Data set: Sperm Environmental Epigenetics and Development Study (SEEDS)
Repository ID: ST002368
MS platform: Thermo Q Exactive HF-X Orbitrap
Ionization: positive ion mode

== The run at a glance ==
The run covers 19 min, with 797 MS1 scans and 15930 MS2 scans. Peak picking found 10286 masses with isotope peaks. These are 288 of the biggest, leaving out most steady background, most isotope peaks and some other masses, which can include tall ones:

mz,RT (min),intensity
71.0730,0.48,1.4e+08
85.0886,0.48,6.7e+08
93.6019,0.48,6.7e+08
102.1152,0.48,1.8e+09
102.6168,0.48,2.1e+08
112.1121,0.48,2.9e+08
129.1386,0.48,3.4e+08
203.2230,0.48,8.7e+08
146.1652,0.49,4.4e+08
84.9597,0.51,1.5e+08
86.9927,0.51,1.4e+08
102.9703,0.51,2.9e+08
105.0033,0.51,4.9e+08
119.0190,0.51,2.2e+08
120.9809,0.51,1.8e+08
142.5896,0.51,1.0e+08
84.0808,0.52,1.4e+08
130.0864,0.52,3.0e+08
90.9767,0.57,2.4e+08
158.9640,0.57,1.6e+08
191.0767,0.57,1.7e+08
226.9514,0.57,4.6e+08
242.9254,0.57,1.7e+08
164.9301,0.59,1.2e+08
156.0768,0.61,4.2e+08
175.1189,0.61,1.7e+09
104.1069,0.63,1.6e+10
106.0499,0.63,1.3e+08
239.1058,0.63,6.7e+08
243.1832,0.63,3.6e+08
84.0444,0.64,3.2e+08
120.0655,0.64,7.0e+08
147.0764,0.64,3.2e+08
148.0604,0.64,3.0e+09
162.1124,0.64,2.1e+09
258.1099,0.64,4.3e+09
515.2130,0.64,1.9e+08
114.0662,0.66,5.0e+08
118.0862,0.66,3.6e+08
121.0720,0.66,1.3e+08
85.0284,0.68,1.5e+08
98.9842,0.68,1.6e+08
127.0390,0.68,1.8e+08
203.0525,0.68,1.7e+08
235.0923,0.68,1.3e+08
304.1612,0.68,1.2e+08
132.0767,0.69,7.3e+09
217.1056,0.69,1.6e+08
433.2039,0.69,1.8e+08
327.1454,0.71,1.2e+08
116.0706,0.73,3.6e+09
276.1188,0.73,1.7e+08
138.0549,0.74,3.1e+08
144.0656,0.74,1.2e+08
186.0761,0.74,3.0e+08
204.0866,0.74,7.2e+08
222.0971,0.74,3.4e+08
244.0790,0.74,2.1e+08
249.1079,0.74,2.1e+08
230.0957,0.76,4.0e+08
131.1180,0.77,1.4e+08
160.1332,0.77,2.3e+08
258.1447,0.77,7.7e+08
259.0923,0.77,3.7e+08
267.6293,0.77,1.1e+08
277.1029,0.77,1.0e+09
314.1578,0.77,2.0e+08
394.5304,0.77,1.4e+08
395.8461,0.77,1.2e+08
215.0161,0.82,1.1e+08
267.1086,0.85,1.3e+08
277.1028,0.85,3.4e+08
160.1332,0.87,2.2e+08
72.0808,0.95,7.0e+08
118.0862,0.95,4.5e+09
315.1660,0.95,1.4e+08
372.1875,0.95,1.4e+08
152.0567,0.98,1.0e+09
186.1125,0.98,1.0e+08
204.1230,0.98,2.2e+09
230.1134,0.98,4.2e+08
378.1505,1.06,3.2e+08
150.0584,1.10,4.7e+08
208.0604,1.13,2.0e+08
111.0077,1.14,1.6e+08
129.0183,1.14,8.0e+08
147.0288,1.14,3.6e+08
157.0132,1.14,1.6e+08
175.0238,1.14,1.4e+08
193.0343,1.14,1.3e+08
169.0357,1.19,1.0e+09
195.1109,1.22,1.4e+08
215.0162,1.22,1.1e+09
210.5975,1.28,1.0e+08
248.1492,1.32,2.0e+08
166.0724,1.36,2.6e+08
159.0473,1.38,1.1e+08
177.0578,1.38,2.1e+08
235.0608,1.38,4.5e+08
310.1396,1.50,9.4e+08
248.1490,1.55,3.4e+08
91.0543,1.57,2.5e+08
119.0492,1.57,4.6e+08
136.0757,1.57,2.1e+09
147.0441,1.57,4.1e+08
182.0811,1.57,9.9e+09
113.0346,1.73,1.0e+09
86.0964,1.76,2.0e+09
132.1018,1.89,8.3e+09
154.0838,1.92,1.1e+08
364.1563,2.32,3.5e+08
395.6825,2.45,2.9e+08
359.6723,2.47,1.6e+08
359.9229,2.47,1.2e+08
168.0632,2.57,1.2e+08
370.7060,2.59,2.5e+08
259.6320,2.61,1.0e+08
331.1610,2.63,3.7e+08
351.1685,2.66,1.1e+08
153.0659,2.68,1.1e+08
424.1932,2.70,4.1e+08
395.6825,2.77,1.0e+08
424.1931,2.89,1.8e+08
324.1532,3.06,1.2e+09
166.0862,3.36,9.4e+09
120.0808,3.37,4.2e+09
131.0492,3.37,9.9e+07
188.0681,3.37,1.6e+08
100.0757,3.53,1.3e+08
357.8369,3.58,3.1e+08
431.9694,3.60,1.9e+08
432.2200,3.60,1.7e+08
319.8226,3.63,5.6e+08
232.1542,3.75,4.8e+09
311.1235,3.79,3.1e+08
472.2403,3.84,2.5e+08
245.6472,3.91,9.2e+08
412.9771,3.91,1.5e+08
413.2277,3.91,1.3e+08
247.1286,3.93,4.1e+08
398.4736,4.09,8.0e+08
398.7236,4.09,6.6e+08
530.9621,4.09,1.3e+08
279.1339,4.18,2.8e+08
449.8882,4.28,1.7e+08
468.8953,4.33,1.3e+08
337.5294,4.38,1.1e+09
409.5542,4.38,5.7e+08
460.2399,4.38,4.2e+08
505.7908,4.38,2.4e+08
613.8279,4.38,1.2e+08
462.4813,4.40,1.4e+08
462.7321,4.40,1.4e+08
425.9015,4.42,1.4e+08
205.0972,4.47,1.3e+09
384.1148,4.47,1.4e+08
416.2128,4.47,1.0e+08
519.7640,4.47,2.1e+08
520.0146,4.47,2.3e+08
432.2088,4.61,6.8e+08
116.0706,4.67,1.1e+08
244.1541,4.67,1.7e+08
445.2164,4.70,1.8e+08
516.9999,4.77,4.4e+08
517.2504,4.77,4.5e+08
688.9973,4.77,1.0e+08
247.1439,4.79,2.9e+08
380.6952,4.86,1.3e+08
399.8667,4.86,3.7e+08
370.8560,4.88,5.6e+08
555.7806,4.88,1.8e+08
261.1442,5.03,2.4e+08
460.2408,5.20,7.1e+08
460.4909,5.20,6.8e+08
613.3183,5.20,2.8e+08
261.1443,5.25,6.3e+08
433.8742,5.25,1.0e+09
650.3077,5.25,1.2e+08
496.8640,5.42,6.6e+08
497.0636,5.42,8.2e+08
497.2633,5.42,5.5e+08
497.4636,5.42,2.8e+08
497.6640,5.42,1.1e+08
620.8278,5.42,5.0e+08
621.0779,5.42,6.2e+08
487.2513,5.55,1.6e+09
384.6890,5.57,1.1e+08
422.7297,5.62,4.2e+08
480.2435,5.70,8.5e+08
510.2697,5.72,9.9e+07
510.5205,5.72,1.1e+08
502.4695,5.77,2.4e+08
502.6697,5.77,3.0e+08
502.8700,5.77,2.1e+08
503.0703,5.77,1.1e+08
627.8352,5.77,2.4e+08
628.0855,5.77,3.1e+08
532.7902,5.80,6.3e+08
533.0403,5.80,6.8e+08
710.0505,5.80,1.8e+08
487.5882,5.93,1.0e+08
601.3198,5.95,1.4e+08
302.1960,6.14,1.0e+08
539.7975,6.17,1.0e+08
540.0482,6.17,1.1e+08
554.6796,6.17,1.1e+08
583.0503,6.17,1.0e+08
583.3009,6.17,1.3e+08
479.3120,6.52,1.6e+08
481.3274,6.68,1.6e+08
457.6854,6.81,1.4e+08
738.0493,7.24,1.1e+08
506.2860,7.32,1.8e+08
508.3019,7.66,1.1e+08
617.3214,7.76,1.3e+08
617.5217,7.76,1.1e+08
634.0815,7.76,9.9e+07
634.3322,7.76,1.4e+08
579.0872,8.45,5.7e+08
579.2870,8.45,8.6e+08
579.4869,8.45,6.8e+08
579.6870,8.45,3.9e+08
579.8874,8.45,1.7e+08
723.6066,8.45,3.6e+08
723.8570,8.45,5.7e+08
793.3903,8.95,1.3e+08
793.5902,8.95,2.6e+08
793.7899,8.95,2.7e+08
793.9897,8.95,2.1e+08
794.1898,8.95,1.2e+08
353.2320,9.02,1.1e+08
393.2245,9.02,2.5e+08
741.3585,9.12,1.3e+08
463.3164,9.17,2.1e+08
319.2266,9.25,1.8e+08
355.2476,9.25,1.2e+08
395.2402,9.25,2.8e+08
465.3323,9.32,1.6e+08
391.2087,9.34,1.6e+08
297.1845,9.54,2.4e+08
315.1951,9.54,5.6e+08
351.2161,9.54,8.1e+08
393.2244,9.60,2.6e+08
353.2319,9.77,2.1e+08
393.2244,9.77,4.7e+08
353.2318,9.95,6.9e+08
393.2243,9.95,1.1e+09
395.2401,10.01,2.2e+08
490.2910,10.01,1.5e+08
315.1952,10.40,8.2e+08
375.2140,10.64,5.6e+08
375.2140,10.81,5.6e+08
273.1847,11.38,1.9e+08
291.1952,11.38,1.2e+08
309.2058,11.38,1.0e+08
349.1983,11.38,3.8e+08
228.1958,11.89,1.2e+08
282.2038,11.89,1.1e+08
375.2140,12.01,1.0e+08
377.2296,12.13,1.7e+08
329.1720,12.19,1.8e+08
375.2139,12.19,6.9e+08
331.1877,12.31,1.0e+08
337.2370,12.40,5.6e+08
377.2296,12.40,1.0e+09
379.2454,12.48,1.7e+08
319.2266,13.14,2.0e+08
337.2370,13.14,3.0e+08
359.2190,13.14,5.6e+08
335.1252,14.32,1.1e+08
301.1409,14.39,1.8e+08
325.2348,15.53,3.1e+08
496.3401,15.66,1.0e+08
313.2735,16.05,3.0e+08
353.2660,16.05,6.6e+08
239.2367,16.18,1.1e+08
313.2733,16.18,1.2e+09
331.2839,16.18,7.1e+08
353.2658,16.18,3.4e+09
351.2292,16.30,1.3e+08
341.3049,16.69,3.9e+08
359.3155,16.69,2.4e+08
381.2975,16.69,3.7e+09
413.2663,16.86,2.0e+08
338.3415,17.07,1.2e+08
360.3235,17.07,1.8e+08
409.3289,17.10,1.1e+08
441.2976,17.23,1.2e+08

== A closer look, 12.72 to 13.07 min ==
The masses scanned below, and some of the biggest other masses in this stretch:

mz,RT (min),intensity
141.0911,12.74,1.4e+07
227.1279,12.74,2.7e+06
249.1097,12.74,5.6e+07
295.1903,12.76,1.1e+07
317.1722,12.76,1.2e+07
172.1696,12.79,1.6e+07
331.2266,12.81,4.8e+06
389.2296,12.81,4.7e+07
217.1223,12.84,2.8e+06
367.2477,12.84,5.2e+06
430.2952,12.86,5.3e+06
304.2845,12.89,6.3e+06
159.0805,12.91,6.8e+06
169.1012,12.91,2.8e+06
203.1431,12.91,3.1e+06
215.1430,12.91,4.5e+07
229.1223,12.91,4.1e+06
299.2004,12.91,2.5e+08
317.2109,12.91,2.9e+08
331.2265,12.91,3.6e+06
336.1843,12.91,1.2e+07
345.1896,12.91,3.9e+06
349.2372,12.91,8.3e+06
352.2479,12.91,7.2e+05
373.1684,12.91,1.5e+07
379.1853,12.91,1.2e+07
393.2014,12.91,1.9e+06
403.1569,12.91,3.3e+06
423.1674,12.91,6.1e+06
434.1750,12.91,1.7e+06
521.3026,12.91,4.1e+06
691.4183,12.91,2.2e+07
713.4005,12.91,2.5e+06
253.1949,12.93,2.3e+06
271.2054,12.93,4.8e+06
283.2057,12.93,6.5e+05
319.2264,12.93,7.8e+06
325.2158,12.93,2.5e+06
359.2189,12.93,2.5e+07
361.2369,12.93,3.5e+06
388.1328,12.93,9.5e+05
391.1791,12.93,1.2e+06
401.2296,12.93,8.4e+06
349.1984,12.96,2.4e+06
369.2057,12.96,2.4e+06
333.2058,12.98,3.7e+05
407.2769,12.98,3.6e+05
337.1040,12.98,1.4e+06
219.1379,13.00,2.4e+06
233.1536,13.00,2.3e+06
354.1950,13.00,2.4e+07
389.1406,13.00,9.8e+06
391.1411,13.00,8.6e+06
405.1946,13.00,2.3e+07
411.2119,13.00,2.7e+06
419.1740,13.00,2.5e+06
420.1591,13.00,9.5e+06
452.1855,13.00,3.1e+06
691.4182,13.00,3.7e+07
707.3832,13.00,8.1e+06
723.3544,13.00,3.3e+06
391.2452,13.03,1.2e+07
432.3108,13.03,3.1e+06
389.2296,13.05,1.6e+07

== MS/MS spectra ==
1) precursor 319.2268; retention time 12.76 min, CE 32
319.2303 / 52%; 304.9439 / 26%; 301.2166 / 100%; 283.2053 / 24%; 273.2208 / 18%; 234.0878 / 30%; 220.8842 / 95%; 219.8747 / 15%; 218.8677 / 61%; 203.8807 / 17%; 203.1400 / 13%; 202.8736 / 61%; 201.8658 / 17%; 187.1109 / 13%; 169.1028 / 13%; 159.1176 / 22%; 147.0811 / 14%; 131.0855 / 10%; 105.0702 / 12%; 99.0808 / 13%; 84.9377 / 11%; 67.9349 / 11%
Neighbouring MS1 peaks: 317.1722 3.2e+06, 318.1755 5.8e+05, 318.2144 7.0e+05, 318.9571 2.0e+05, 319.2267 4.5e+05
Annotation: Losses from the precursor: H2O to 301.2166, 2 H2O to 283.2053, CH2O2 to 273.2208. Fragments with one fitting formula: 131.0855 C10H11+, 105.0702 C8H9+, 99.0808 C6H11O+. No confident formula. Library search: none.

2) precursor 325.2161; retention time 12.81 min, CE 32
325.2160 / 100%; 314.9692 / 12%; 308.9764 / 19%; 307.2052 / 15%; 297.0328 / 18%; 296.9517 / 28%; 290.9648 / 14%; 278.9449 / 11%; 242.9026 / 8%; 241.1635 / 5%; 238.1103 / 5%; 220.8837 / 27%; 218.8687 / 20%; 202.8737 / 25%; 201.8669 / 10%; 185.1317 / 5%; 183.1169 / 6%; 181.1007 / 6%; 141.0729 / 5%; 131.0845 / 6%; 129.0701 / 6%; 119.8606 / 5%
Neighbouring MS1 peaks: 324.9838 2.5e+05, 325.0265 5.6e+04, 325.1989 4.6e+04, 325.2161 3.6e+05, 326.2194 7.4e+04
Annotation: Composition C22H29O2+; not identified further. A better scan would help confirm this. Some main peaks are unassigned, so the spectrum may be mixed.

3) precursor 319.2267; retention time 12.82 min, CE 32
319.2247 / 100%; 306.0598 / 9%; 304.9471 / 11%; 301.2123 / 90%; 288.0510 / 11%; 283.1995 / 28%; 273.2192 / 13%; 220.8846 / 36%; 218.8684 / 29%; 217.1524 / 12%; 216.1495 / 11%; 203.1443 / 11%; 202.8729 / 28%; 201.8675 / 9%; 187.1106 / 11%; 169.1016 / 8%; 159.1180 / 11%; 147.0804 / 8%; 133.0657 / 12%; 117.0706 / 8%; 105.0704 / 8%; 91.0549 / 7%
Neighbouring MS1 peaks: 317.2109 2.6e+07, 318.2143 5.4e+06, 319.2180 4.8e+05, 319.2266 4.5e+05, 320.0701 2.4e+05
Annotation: Fragments with one fitting formula: 105.0704 C8H9+, 91.0549 C7H7+. No confident formula. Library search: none. The spectrum may be mixed.

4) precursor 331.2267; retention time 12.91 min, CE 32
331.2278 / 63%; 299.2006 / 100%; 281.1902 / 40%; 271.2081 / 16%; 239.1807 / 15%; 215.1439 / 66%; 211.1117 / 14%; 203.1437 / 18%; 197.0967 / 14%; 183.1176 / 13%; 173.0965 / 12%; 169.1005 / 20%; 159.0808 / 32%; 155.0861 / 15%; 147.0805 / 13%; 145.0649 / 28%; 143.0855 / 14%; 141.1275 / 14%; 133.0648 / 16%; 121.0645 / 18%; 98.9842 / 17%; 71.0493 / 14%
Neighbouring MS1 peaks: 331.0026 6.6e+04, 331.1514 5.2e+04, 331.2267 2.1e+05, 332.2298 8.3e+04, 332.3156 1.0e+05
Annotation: Composition C21H31O3+; not identified further. Confidence 1.00.
Fragment ions:
  71.0493 C4H7O+
  121.0645 C8H9O+
  133.0648 C9H9O+
  141.1275 C9H17O+
  143.0855 C11H11+
  145.0649 C10H9O+
  147.0805 C10H11O+
  155.0861 C12H11+
  159.0808 C11H11O+
  169.1005 C13H13+
  173.0965 C12H13O+
  183.1176 C14H15+
  203.1437 C14H19O+
  215.1439 C15H19O+
  281.1902 C20H25O+
  299.2006 C20H27O2+ (loss of CH4O)
  331.2278 C21H31O3+ (precursor)

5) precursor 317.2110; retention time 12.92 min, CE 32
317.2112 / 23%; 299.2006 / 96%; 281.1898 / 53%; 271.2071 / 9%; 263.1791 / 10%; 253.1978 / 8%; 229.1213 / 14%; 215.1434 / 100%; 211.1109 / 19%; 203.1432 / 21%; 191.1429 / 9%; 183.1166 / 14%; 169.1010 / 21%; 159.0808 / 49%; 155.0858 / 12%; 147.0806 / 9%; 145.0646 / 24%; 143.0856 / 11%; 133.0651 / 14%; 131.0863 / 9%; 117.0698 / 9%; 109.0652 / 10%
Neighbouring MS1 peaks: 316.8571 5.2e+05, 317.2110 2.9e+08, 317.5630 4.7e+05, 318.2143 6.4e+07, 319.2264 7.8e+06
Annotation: Composition C20H29O3+; not identified further. Possibly formed in the source. Confidence 1.00.
Fragment ions:
  109.0652 C7H9O+
  117.0698 C9H9+
  131.0863 C10H11+
  133.0651 C9H9O+
  143.0856 C11H11+
  145.0646 C10H9O+
  147.0806 C10H11O+
  155.0858 C12H11+
  159.0808 C11H11O+
  169.1010 C13H13+
  183.1166 C14H15+
  191.1429 C13H19O+
  203.1432 C14H19O+
  215.1434 C15H19O+
  263.1791 C20H23+ (loss of 3 H2O)
  281.1898 C20H25O+ (loss of 2 H2O)
  299.2006 C20H27O2+ (loss of H2O)
  317.2112 C20H29O3+ (precursor)

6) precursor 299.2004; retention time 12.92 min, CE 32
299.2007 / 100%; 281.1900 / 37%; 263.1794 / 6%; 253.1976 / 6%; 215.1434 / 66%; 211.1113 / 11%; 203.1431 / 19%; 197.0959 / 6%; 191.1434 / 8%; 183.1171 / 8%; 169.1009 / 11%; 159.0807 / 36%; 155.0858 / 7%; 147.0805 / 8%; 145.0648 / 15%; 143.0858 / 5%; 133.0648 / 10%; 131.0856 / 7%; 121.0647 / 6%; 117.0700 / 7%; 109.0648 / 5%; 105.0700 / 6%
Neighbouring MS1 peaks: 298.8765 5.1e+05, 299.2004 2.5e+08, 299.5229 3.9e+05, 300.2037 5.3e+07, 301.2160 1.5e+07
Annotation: Composition C20H27O2+; not identified further. Possibly formed in the source. Confidence 1.00.
Fragment ions:
  105.0700 C8H9+
  109.0648 C7H9O+
  117.0700 C9H9+
  121.0647 C8H9O+
  131.0856 C10H11+
  133.0648 C9H9O+
  143.0858 C11H11+
  145.0648 C10H9O+
  147.0805 C10H11O+
  155.0858 C12H11+
  159.0807 C11H11O+
  169.1009 C13H13+
  183.1171 C14H15+
  191.1434 C13H19O+
  197.0959 C14H13O+
  203.1431 C14H19O+ (loss of C6H8O)
  211.1113 C15H15O+ (loss of C5H12O)
  215.1434 C15H19O+ (loss of C5H8O)
  263.1794 C20H23+ (loss of 2 H2O)
  281.1900 C20H25O+ (loss of H2O)
  299.2007 C20H27O2+ (precursor)

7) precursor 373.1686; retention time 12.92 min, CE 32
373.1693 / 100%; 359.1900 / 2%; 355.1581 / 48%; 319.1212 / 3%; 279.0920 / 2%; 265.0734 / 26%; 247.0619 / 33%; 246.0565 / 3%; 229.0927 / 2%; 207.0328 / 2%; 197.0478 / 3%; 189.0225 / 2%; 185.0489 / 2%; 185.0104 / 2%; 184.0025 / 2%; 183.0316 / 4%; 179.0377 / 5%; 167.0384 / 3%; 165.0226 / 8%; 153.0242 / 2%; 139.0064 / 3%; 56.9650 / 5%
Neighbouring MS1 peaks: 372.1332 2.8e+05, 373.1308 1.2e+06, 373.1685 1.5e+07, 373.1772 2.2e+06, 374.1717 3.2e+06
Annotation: Reads as calcium adduct ion (CaC17H32NO3Cl+). Confidence 0.68.

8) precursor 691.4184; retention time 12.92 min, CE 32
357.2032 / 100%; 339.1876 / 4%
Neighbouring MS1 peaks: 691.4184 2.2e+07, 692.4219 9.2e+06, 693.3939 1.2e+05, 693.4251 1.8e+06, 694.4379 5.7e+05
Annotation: Tentative composition C40H60NaO8+. Confidence 0.85.
Fragment ions:
  357.2032 C20H30NaO4+

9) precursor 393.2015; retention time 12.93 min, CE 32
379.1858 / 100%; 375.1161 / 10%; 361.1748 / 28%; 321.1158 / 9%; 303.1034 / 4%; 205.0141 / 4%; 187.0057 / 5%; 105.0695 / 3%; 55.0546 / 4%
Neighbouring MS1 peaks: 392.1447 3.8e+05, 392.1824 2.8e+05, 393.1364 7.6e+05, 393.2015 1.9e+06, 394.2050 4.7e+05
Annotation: Losses from the precursor: CH4O to 361.1748. Ranked ion formulas (unconfirmed): C20H29N2O6+ 0.16. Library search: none.

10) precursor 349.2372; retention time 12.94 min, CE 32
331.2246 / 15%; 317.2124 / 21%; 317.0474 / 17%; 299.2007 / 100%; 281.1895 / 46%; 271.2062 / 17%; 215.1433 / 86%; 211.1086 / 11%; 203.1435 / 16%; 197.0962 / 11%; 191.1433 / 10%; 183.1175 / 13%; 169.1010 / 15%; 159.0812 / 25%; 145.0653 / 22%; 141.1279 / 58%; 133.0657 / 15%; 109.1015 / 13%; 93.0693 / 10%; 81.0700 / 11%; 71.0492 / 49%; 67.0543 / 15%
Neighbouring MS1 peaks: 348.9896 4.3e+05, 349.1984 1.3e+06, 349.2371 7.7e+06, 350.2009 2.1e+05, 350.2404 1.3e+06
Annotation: Composition C21H33O4+; not identified further. Confidence 0.99.
Fragment ions:
  67.0543 C5H7+
  71.0492 C4H7O+
  81.0700 C6H9+
  93.0693 C7H9+
  109.1015 C8H13+
  133.0657 C9H9O+
  141.1279 C9H17O+
  145.0653 C10H9O+
  159.0812 C11H11O+
  169.1010 C13H13+
  183.1175 C14H15+
  191.1433 C13H19O+
  203.1435 C14H19O+
  215.1433 C15H19O+
  271.2062 C19H27O+ (loss of C2H6O3)
  281.1895 C20H25O+
  299.2007 C20H27O2+
  317.2124 C20H29O3+ (loss of CH4O)

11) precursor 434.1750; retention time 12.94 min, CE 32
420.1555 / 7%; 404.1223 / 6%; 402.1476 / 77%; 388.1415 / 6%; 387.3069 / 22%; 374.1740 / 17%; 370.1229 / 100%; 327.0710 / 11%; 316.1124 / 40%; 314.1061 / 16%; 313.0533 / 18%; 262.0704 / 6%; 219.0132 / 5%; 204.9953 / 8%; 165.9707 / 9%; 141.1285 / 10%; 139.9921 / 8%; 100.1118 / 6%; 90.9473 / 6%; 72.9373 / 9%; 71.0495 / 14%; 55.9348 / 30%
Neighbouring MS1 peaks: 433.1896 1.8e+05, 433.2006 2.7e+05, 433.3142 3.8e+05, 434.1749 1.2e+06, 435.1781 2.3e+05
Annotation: Fragments with one fitting formula: 100.1118 C6H14N+, 71.0495 C4H7O+. No confident formula. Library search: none.

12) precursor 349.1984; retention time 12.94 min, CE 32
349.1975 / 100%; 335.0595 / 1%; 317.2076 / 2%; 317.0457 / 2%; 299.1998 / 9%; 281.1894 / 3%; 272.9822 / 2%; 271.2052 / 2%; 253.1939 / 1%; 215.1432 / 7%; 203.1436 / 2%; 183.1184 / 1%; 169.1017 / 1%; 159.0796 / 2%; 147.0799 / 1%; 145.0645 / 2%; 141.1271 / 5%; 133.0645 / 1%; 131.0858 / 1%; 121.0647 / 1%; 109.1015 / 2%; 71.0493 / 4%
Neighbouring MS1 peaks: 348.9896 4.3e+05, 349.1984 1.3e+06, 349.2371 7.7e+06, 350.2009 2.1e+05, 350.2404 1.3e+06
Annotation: Fragments with one fitting formula: 169.1017 C13H13+, 141.1271 C9H17O+, 131.0858 C10H11+, 121.0647 C8H9O+, 109.1015 C8H13+, 71.0493 C4H7O+. No confident formula. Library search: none. The spectrum may be mixed.

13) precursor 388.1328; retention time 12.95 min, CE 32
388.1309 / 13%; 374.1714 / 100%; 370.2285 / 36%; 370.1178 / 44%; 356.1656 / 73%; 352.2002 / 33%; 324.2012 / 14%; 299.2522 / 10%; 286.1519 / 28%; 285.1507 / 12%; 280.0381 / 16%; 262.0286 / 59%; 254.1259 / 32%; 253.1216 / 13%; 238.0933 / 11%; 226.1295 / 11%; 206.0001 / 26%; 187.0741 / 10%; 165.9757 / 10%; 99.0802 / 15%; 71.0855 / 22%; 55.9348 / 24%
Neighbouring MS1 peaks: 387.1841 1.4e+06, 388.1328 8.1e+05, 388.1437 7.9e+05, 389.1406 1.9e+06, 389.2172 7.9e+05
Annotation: Fragments with one fitting formula: 99.0802 C6H11O+, 71.0855 C5H11+. No confident formula. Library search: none. The spectrum may be mixed.

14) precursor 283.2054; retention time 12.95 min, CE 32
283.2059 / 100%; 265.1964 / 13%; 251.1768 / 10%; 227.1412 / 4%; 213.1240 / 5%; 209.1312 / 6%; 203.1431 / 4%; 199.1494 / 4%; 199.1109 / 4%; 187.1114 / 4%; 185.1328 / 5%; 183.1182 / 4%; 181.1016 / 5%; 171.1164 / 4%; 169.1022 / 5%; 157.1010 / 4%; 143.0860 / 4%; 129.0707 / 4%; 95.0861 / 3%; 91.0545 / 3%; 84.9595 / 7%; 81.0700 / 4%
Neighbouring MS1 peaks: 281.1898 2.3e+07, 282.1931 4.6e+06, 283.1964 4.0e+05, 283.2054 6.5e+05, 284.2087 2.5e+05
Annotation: Composition C20H27O+; not identified further.

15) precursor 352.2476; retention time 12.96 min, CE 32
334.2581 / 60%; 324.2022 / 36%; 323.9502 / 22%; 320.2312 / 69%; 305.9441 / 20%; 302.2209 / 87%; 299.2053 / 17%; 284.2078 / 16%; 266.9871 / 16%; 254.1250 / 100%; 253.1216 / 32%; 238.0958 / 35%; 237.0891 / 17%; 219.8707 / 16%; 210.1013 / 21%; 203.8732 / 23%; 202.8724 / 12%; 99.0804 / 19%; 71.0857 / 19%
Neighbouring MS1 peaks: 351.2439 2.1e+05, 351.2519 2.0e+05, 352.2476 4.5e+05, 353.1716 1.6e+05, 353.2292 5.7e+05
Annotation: Tentative composition C20H34NO4+. This ion alone may not settle the call. Some main peaks are unassigned, so the spectrum may be mixed.

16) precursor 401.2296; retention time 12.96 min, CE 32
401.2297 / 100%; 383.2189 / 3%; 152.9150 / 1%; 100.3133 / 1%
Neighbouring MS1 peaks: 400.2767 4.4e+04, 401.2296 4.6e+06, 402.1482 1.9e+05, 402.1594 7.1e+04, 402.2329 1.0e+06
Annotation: Ion C22H34NaO5+, likely [M+Na]+ of C22H34O5; structure open. A better scan would help confirm this. Confidence 0.90.
Fragment ions:
  383.2189 C22H32NaO4+ (loss of H2O)
  401.2297 C22H34NaO5+ (precursor)

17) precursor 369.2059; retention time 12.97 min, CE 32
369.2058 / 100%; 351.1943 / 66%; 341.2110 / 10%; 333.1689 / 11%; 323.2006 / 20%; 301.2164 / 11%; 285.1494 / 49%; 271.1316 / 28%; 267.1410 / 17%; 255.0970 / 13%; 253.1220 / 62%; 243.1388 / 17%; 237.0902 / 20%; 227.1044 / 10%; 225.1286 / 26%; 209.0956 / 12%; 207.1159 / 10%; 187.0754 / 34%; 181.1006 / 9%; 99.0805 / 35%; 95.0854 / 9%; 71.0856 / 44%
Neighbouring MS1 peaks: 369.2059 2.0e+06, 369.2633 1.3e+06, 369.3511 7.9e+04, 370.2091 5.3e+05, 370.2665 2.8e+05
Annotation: Composition C23H29O4+; not identified further. Confidence 0.99.
Fragment ions:
  71.0856 C5H11+
  95.0854 C7H11+
  99.0805 C6H11O+
  181.1006 C14H13+
  187.0754 C12H11O2+
  209.0956 C15H13O+
  237.0902 C16H13O2+
  243.1388 C16H19O2+
  253.1220 C17H17O2+
  285.1494 C18H21O3+ (loss of C5H8O)
  323.2006 C22H27O2+ (loss of CH2O2)
  341.2110 C22H29O3+ (loss of CO)
  369.2058 C23H29O4+ (precursor)

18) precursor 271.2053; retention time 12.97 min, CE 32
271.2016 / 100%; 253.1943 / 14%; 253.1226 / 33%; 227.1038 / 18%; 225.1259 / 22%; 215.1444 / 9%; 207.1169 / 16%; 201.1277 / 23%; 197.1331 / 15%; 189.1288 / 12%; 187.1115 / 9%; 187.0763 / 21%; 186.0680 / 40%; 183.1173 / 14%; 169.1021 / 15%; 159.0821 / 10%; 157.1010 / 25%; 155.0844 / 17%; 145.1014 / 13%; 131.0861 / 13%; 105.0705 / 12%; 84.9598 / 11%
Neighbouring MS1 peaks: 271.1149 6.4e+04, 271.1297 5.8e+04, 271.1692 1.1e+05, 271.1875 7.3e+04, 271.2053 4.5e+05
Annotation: Losses from the precursor: H2O to 253.1943. Fragments with one fitting formula: 157.1010 C12H13+, 145.1014 C11H13+, 131.0861 C10H11+, 105.0705 C8H9+. No confident formula. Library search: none.

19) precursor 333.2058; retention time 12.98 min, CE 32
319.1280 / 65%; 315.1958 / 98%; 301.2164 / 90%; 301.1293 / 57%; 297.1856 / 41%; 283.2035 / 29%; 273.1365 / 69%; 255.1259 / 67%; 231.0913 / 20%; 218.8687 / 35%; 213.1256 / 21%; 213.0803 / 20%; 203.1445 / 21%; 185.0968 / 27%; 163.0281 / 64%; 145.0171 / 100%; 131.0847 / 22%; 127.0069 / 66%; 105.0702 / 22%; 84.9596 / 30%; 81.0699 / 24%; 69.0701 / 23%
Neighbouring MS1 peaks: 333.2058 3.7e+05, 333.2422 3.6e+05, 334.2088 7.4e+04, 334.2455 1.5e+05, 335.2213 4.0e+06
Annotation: Tentative composition C20H29O4+. Possibly formed in the source. The spectrum may be mixed.

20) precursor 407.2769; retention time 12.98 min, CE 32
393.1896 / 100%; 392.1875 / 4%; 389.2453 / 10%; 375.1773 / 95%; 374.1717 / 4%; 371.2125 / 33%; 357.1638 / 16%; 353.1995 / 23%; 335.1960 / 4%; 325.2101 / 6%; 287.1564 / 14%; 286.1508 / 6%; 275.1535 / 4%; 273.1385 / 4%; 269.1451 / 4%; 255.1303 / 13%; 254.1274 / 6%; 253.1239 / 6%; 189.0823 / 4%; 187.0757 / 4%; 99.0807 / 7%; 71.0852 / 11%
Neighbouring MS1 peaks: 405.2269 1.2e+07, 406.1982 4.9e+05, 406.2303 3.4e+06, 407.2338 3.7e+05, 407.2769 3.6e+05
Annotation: Fragments with one fitting formula: 99.0807 C6H11O+, 71.0852 C5H11+. No confident formula. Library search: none. The spectrum may be mixed.

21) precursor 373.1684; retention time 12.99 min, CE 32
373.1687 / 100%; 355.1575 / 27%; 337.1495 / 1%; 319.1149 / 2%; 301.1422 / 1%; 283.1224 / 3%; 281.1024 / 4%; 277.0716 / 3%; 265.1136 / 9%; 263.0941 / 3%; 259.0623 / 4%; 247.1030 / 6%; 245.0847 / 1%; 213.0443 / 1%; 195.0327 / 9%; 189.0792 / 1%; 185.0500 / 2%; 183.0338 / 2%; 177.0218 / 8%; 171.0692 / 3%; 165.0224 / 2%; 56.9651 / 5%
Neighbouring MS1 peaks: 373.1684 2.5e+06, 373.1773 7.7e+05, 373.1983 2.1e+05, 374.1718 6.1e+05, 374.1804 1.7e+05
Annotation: Reads as calcium adduct ion (CaC17H32NO3Cl+). Confidence 0.55.

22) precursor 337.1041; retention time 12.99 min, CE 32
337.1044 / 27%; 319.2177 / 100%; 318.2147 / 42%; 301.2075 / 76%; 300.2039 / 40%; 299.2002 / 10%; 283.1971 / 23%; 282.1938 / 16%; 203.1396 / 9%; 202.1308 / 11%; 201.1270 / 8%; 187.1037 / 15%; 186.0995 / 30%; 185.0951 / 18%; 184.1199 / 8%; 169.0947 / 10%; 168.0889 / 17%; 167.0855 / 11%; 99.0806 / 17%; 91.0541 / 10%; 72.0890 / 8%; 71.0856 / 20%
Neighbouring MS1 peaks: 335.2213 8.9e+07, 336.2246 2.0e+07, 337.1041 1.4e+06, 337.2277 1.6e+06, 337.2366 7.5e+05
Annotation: Composition C18H18NaO5+; not identified further. This ion alone may not settle the call. Some main peaks are unassigned, so the spectrum may be mixed. The spectrum may be mixed.

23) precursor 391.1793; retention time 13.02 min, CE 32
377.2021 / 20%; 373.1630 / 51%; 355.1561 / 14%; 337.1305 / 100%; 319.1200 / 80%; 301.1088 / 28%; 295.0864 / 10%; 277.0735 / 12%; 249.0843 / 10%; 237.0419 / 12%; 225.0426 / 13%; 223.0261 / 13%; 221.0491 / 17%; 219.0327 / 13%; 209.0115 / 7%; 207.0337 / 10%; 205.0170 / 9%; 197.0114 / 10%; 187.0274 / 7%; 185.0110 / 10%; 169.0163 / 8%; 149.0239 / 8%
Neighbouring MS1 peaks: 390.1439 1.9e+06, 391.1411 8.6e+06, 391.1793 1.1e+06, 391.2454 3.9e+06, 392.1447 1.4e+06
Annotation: Likely metal adduct ion. Confidence 0.68. The spectrum may be mixed.

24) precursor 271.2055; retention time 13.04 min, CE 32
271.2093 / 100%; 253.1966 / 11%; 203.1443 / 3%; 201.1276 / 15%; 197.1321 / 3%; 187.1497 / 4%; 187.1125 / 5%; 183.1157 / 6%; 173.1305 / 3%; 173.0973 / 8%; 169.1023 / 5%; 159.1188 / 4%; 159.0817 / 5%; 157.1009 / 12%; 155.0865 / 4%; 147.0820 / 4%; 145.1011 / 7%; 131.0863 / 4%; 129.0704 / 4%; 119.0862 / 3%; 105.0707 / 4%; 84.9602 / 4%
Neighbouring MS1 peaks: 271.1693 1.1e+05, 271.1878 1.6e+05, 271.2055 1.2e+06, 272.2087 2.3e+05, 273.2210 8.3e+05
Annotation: Losses from the precursor: C5H8 to 203.1443. Fragments with one fitting formula: 157.1009 C12H13+, 145.1011 C11H13+, 129.0704 C10H9+. No confident formula. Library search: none.

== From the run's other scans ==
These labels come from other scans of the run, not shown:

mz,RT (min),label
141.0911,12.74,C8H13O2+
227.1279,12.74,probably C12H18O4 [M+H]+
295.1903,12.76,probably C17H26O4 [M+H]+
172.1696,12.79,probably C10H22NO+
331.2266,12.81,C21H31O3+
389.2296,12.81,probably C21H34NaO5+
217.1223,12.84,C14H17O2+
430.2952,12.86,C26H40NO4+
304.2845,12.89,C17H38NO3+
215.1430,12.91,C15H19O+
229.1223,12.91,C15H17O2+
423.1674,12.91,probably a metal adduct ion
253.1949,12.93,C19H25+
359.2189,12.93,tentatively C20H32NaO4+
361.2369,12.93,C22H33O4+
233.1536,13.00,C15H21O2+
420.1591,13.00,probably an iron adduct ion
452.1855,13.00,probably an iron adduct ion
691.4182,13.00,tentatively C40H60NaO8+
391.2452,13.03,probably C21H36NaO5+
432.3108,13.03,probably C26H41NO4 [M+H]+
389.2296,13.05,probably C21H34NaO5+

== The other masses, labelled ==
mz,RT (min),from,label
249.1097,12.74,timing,probably [M+Na]+ of the molecule that gives 227.1279 (C12H18O4)
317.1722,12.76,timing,probably [M+Na]+ of the molecule that gives 295.1903 (C17H26O4)
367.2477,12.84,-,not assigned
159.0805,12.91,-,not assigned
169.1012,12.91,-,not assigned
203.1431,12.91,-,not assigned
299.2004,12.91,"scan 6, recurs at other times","C20H27O2+ (perhaps background, or a peak's tail)"
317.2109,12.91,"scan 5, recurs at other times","C20H29O3+ (perhaps background, or a peak's tail)"
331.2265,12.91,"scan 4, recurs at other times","C21H31O3+ (perhaps background, or a peak's tail)"
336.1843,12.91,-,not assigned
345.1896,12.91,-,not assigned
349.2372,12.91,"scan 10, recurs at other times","C21H33O4+ (perhaps background, or a peak's tail)"
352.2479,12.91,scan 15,"tentatively C20H34NO4+ (the spectrum may be mixed), which with 379.1853 and 691.4183 fits [M+NH4]+ of C20H30O4"
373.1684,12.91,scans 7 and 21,probably a calcium adduct ion
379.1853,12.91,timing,probably [M+2Na-H]+ of the molecule that gives 352.2479 (tentatively C20H30O4)
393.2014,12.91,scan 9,not assigned
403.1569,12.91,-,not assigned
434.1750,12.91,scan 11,not assigned
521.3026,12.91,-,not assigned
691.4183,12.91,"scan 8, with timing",probably [2M+Na]+ of the molecule that gives 352.2479 (tentatively C20H30O4)
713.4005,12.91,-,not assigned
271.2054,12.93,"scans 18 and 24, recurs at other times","not assigned (perhaps background, or a peak's tail)"
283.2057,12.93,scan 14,probably C20H27O+
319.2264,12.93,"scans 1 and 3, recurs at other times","not assigned (perhaps background, or a peak's tail)"
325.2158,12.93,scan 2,probably C22H29O2+ (the spectrum may be mixed)
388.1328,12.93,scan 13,not assigned
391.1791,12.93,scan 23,probably a metal adduct ion
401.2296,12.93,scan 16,probably C22H34O5 [M+Na]+
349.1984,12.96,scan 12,not assigned
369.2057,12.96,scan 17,C23H29O4+
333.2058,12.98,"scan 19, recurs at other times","tentatively C20H29O4+ (the spectrum may be mixed) (perhaps background, or a peak's tail)"
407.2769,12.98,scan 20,not assigned
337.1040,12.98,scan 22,probably C18H18NaO5+ (the spectrum may be mixed)
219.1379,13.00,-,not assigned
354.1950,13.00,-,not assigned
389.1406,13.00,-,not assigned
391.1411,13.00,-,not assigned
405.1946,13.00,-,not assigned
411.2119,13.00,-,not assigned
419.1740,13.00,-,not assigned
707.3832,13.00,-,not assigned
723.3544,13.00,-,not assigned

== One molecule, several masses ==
- At 12.74 min, 2 masses probably come from one molecule, C12H18O4: 227.1279 [M+H]+ and 249.1097 [M+Na]+.
- At 12.76 min, 2 masses probably come from one molecule, C17H26O4: 295.1903 [M+H]+ and 317.1722 [M+Na]+.
- At 12.91 min, 3 masses probably come from one molecule, C20H30O4: 352.2479 [M+NH4]+, 379.1853 [M+2Na-H]+ and 691.4183 [2M+Na]+.